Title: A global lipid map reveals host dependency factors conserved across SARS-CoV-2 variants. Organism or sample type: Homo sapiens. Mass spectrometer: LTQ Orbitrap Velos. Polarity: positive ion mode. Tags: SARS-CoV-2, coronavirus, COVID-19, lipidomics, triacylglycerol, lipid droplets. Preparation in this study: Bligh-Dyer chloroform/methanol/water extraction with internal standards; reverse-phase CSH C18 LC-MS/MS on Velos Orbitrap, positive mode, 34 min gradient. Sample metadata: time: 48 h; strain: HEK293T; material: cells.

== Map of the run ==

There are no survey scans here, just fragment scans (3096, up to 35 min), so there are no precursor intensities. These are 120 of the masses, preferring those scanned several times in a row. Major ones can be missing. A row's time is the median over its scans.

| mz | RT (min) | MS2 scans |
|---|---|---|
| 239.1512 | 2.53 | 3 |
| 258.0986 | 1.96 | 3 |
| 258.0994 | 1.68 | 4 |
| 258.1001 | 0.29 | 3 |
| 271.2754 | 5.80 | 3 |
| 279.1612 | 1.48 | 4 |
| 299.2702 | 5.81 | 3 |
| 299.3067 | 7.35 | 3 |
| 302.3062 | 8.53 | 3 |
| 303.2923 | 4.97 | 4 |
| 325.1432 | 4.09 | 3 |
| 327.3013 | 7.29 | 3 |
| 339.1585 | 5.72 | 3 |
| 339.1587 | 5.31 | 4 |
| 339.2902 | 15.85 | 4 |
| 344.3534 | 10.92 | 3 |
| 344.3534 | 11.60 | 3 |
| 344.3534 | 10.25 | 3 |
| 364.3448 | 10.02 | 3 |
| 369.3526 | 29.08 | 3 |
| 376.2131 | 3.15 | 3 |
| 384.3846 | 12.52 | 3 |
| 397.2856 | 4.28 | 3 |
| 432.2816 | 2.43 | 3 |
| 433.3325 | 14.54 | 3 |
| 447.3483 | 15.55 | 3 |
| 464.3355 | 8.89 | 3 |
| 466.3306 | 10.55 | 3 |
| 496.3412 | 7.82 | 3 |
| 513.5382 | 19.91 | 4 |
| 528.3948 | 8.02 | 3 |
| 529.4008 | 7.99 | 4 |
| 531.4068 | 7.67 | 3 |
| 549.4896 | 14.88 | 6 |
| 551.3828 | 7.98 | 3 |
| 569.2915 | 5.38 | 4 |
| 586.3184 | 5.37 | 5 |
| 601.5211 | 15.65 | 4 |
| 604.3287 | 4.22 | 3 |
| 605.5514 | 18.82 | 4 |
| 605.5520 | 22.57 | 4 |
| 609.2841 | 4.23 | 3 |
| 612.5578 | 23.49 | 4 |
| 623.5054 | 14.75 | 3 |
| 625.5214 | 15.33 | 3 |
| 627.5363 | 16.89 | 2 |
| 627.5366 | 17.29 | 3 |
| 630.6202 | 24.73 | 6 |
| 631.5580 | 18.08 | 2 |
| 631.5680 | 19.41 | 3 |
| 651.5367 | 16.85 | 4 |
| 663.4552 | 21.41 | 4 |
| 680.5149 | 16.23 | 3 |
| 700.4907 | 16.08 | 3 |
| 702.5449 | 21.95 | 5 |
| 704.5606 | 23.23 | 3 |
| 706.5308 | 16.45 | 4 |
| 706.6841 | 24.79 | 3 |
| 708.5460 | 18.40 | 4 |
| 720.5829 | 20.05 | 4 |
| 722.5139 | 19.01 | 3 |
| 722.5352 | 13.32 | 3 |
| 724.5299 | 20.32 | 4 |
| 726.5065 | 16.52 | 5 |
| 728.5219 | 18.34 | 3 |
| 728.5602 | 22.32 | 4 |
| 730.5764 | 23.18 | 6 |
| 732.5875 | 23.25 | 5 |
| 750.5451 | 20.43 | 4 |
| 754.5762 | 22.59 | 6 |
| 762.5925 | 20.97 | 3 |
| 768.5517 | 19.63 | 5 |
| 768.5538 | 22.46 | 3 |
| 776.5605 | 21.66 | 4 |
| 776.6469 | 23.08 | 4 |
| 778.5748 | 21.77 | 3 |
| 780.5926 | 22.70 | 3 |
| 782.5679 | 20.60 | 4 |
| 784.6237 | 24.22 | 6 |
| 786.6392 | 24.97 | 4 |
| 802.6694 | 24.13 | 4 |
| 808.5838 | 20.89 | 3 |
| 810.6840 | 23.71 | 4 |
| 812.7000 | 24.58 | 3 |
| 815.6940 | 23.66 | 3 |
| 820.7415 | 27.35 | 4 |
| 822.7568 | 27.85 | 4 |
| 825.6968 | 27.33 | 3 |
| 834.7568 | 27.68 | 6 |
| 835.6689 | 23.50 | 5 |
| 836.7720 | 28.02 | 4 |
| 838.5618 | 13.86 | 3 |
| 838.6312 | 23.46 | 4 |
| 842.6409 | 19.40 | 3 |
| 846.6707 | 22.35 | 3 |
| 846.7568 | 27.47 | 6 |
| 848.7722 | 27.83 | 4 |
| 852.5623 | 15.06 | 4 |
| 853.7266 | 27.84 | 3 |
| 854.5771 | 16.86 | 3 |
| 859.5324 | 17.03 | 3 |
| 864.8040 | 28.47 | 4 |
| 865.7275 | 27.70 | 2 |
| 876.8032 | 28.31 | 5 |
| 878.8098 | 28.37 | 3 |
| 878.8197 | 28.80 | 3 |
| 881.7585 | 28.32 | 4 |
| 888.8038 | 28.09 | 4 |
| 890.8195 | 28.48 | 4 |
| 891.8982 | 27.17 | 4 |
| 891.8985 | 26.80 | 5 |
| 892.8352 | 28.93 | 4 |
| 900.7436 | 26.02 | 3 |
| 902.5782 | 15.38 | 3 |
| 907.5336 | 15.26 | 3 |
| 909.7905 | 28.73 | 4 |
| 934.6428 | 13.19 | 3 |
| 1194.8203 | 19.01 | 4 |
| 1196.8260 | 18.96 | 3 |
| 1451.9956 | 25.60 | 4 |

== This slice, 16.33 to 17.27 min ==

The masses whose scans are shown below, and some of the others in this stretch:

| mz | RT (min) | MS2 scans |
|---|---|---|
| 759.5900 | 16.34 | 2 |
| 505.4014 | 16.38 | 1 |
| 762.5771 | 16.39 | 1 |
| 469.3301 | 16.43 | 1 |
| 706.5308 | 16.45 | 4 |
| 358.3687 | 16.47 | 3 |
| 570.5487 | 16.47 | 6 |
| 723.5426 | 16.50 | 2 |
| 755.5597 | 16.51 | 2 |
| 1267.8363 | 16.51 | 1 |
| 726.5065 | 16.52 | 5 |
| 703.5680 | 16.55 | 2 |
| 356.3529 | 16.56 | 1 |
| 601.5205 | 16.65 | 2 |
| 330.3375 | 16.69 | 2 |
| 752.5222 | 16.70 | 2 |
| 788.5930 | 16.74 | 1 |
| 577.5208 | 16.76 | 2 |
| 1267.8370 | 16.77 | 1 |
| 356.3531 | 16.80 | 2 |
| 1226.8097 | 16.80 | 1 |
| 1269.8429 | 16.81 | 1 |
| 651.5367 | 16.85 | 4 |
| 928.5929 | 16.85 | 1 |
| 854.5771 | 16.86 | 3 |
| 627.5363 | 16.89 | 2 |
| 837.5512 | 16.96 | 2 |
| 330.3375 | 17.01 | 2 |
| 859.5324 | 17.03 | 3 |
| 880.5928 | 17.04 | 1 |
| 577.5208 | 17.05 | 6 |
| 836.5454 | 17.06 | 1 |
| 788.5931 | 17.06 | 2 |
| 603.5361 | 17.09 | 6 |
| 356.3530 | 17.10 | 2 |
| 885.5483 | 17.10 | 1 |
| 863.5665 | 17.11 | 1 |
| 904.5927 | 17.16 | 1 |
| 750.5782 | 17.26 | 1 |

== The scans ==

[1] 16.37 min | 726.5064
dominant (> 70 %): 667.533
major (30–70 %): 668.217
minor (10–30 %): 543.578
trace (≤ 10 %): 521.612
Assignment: Best ion formula, uncertain: C38H74NNaO8P+. This scan alone may not settle the call.

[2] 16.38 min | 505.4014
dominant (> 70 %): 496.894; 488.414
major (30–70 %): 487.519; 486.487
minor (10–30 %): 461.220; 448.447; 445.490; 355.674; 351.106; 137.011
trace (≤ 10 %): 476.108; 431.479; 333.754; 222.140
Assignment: Best ion formula, uncertain: C30H53N2O4+. This scan alone may not settle the call. Much of the strong signal is not assigned to this ion.

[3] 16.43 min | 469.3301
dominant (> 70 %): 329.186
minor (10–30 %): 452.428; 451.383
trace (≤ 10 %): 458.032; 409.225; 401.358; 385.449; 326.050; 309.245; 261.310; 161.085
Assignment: Best ion formula, uncertain: C28H46NaO4+. This scan alone may not settle the call. Much of the strong signal is not assigned to this ion.

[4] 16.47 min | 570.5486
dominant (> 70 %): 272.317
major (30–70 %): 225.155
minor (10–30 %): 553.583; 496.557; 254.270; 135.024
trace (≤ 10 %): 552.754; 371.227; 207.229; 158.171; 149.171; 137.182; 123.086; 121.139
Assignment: Best ion formula, uncertain: C35H72NO4+. This scan alone may not settle the call. Much of the strong signal is not assigned to this ion.

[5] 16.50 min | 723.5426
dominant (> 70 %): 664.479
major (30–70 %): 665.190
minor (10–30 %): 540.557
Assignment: Ion formula C39H77N2NaO6P+; adduct and structure open. This scan alone may not settle the call.

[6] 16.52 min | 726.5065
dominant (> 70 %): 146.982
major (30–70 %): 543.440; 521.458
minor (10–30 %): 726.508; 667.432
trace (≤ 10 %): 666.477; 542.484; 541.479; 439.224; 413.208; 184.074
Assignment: C38H74NNaO8P+; most likely C38H74NO8P as [M+Na]+. No structure assigned. Likely class: Glycerophospholipids.
Assigned peaks: 146.982: C2H5NaO4P+; 521.458: C33H61O4+; 543.440: C33H60NaO4+ (C5H14NO4P lost); 667.432: C35H65NaO8P+ (C3H9N lost); 726.508: C38H74NNaO8P+ (precursor)

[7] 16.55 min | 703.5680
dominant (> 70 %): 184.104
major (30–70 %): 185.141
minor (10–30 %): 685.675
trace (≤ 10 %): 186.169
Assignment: Best ion formula, uncertain: C47H75O4+. This scan alone may not settle the call. Much of the strong signal is not assigned to this ion.

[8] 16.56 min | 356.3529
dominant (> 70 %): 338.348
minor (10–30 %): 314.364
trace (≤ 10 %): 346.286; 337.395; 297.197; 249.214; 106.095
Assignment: Best ion formula, uncertain: C22H46NO2+. Much of the strong signal is not assigned to this ion.

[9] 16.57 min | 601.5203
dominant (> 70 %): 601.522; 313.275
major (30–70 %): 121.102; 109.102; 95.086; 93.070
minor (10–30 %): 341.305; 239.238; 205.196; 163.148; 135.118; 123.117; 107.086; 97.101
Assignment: Best ion formula, uncertain: C39H69O4+.
Assigned peaks: 93.070: C7H9+; 95.086: C7H11+; 97.101: C7H13+; 107.086: C8H11+; 109.102: C8H13+; 121.102: C9H13+; 123.117: C9H15+; 135.118: C10H15+; 163.148: C12H19+; 205.196: C15H25+; 239.238: C16H31O+; 313.275: C19H37O3+; 601.522: C39H69O4+ (precursor)

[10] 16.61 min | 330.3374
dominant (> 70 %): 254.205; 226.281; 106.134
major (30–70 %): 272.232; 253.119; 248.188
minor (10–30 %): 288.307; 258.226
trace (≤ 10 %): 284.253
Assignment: Best ion formula, uncertain: C20H44NO2+. Much of the strong signal is not assigned to this ion.

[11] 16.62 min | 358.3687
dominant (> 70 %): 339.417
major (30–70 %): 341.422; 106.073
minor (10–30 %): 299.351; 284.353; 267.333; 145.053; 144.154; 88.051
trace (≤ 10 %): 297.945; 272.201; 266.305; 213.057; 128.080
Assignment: Best ion formula, uncertain: C22H48NO2+.

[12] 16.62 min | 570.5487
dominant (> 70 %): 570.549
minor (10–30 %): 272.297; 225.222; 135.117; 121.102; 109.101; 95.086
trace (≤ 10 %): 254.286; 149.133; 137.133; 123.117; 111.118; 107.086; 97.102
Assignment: Best ion formula, uncertain: C35H72NO4+. This scan alone may not settle the call.
Assigned peaks: 95.086: C7H11+; 97.102: C7H13+; 107.086: C8H11+; 109.101: C8H13+; 111.118: C8H15+; 121.102: C9H13+; 123.117: C9H15+; 135.117: C10H15+; 137.133: C10H17+; 149.133: C11H17+; 225.222: C15H29O+; 254.286: C17H36N+; 570.549: C35H72NO4+ (precursor)

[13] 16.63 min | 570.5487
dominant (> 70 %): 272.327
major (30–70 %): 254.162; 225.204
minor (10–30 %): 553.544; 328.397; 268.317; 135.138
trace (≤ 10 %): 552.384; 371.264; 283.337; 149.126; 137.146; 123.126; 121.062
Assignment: Best ion formula, uncertain: C35H72NO4+. This scan alone may not settle the call. Much of the strong signal is not assigned to this ion.

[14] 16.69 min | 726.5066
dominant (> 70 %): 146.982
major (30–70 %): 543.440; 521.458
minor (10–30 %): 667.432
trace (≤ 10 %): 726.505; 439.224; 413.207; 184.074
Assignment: C38H74NNaO8P+; most likely C38H74NO8P as [M+Na]+. No structure assigned. Likely class: Glycerophospholipids.
Assigned peaks: 146.982: C2H5NaO4P+; 521.458: C33H61O4+; 543.440: C33H60NaO4+ (C5H14NO4P lost); 667.432: C35H65NaO8P+ (C3H9N lost); 726.505: C38H74NNaO8P+ (precursor)

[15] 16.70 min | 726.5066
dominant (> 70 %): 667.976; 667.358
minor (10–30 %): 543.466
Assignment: Best ion formula, uncertain: C38H74NNaO8P+. This scan alone may not settle the call. Much of the strong signal is not assigned to this ion.

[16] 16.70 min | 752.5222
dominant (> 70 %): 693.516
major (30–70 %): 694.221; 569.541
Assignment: Ion formula C40H76NNaO8P+; adduct and structure open. This scan alone may not settle the call.

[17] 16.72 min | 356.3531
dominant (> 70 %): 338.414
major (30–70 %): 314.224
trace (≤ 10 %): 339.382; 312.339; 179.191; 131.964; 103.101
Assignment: Ion formula C22H46NO2+; adduct and structure open. Much of the strong signal is not assigned to this ion.

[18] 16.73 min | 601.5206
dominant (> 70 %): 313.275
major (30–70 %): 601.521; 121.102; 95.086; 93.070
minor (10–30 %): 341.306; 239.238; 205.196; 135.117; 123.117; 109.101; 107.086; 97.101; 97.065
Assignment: Best ion formula, uncertain: C39H69O4+.
Assigned peaks: 93.070: C7H9+; 95.086: C7H11+; 97.065: C6H9O+; 97.101: C7H13+; 107.086: C8H11+; 109.101: C8H13+; 121.102: C9H13+; 123.117: C9H15+; 135.117: C10H15+; 205.196: C15H25+; 239.238: C16H31O+; 313.275: C19H37O3+; 341.306: C21H41O3+; 601.521: C39H69O4+ (precursor)

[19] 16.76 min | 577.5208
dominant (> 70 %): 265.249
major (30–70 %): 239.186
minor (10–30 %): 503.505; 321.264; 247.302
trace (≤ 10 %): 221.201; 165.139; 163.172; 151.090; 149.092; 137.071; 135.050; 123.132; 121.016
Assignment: Best ion formula, uncertain: C37H69O4+. This scan alone may not settle the call. Much of the strong signal is not assigned to this ion.

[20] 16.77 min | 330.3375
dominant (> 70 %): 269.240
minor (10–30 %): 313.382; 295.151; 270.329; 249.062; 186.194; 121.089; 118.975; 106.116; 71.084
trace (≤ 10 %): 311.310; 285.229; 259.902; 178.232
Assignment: Best ion formula, uncertain: C20H44NO2+. Much of the strong signal is not assigned to this ion.

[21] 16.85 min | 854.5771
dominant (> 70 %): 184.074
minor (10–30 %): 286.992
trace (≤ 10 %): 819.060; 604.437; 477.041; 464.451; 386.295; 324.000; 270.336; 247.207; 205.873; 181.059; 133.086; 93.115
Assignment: Best ion formula, uncertain: C43H85NO13P+.
Assigned peaks: 133.086: C6H13O3+; 184.074: C5H15NO4P+; 247.207: C17H27O+; 604.437: C32H63NO7P+

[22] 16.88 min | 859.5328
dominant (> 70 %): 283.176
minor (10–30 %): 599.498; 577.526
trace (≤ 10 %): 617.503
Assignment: C43H81NaO13P+; most likely C43H81O13P as [M+Na]+. No structure assigned. This scan alone may not settle the call.
Assigned peaks: 283.176: C12H27O7+

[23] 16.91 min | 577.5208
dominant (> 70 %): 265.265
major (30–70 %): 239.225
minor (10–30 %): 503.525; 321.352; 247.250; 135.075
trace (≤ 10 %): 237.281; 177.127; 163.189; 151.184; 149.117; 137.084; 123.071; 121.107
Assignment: Ion formula C37H69O4+; adduct and structure open. This scan alone may not settle the call. Much of the strong signal is not assigned to this ion.

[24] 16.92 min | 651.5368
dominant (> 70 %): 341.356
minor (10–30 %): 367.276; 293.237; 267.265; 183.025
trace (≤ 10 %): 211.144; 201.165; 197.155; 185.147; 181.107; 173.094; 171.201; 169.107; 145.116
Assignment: Best ion formula, uncertain: C43H71O4+. Much of the strong signal is not assigned to this ion.

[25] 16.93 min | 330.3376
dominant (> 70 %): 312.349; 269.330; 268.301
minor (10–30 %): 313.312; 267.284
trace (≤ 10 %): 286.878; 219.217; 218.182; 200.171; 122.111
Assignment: Ion formula C20H44NO2+; adduct and structure open.

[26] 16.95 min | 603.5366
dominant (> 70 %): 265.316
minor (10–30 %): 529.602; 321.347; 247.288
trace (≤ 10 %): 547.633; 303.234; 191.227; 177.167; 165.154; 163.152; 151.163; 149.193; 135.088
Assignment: Ion formula C39H71O4+; adduct and structure open. This scan alone may not settle the call. Much of the strong signal is not assigned to this ion.

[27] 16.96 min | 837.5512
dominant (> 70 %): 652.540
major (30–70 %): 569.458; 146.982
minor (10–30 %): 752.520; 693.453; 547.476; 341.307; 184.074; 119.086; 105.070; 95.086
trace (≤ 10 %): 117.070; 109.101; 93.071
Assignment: Elutes with scan 22, and the two masses fit one molecule, C43H81O13P, as [M+Na]+ there and [M+H]+ here. Going by this scan only: Best ion formula, uncertain: C46H79NO10P+. The selected precursor is its M+1 isotope peak.

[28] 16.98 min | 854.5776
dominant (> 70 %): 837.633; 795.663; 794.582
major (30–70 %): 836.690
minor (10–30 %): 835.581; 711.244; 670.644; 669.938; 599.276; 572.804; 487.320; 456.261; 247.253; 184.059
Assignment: Best ion formula, uncertain: C43H85NO13P+. This scan alone may not settle the call.

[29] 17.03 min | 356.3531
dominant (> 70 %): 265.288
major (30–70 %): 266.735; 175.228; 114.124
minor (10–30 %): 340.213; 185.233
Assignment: Ion formula C22H46NO2+; adduct and structure open.

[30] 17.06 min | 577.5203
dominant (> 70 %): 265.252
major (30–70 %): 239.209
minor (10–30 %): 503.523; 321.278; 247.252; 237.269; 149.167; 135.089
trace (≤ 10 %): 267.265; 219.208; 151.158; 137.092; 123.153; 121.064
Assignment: Best ion formula, uncertain: C37H69O4+. This scan alone may not settle the call.

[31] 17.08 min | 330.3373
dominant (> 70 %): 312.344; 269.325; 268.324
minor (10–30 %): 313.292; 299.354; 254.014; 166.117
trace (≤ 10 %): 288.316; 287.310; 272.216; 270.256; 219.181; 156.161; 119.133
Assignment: Ion formula C20H44NO2+; adduct and structure open. This scan alone may not settle the call. Much of the strong signal is not assigned to this ion.

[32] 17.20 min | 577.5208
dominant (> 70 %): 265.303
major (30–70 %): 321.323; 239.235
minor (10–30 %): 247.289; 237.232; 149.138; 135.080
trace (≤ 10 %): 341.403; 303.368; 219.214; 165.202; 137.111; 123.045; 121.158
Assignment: Best ion formula, uncertain: C37H69O4+. Much of the strong signal is not assigned to this ion.

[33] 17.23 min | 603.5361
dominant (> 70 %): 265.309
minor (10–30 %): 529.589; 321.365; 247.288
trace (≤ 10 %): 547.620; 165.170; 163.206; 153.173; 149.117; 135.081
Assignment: Ion formula C39H71O4+; adduct and structure open. This scan alone may not settle the call. Much of the strong signal is not assigned to this ion.

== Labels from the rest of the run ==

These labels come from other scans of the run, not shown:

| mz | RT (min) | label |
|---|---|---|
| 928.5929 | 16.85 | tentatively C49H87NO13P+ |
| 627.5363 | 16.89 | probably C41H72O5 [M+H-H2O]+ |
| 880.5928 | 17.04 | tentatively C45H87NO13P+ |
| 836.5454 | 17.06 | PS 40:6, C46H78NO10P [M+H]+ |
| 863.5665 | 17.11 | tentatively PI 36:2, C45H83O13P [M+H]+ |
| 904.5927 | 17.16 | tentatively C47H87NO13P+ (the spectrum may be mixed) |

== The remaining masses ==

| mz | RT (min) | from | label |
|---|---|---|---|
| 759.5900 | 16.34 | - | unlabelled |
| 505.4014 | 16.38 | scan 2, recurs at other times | tentatively C30H53N2O4+ (the spectrum may be mixed) (perhaps background, or a peak's tail) |
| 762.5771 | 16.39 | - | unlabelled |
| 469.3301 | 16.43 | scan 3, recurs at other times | tentatively C28H46NaO4+ (the spectrum may be mixed) (perhaps background, or a peak's tail) |
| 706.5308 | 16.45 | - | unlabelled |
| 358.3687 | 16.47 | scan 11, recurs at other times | tentatively C22H48NO2+ (perhaps background, or a peak's tail) |
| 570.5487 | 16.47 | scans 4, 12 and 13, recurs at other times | tentatively C35H72NO4+ (the spectrum may be mixed) (perhaps background, or a peak's tail) |
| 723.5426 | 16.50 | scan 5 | probably C39H77N2NaO6P+ |
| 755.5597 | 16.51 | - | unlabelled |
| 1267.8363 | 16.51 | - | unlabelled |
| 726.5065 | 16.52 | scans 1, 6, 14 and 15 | probably C38H74NO8P [M+Na]+ |
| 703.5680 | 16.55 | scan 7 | tentatively C47H75O4+ (the spectrum may be mixed) |
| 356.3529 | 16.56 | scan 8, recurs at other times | tentatively C22H46NO2+ (the spectrum may be mixed) (perhaps background, or a peak's tail) |
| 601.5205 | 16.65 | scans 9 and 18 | tentatively C39H69O4+ |
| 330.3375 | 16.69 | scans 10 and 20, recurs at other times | tentatively C20H44NO2+ (the spectrum may be mixed) (perhaps background, or a peak's tail) |
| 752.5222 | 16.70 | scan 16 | probably C40H76NNaO8P+ |
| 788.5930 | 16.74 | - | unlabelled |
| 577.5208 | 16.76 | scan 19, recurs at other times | tentatively C37H69O4+ (the spectrum may be mixed) (perhaps background, or a peak's tail) |
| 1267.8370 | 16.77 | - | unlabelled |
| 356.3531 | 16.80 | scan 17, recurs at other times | probably C22H46NO2+ (the spectrum may be mixed) (perhaps background, or a peak's tail) |
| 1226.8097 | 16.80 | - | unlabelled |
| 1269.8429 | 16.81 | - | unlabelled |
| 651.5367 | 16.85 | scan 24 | tentatively C43H71O4+ (the spectrum may be mixed) |
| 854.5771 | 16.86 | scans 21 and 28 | tentatively C43H85NO13P+ |
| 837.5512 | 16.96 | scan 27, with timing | probably [M+H]+ of the molecule that gives 859.5324 (C43H81O13P) |
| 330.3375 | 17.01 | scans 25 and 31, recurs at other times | probably C20H44NO2+ (perhaps background, or a peak's tail) |
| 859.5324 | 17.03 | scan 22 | probably C43H81O13P [M+Na]+ |
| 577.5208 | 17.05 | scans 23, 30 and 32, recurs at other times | probably C37H69O4+ (the spectrum may be mixed) (perhaps background, or a peak's tail) |
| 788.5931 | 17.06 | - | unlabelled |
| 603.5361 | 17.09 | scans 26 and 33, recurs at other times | probably C39H71O4+ (the spectrum may be mixed) (perhaps background, or a peak's tail) |
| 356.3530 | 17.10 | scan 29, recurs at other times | probably C22H46NO2+ (perhaps background, or a peak's tail) |
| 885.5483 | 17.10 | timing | probably [M+Na]+ of the molecule that gives 863.5665 (tentatively PI 36:2) |
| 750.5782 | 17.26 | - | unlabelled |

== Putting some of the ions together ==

- At 17.03 min, 2 masses probably come from one molecule, C43H81O13P: 859.5324 [M+Na]+ and 837.5512 [M+H]+.
- At 17.11 min, 2 masses probably come from one molecule, tentatively PI 36:2 (C45H83O13P): 863.5665 [M+H]+ and 885.5483 [M+Na]+.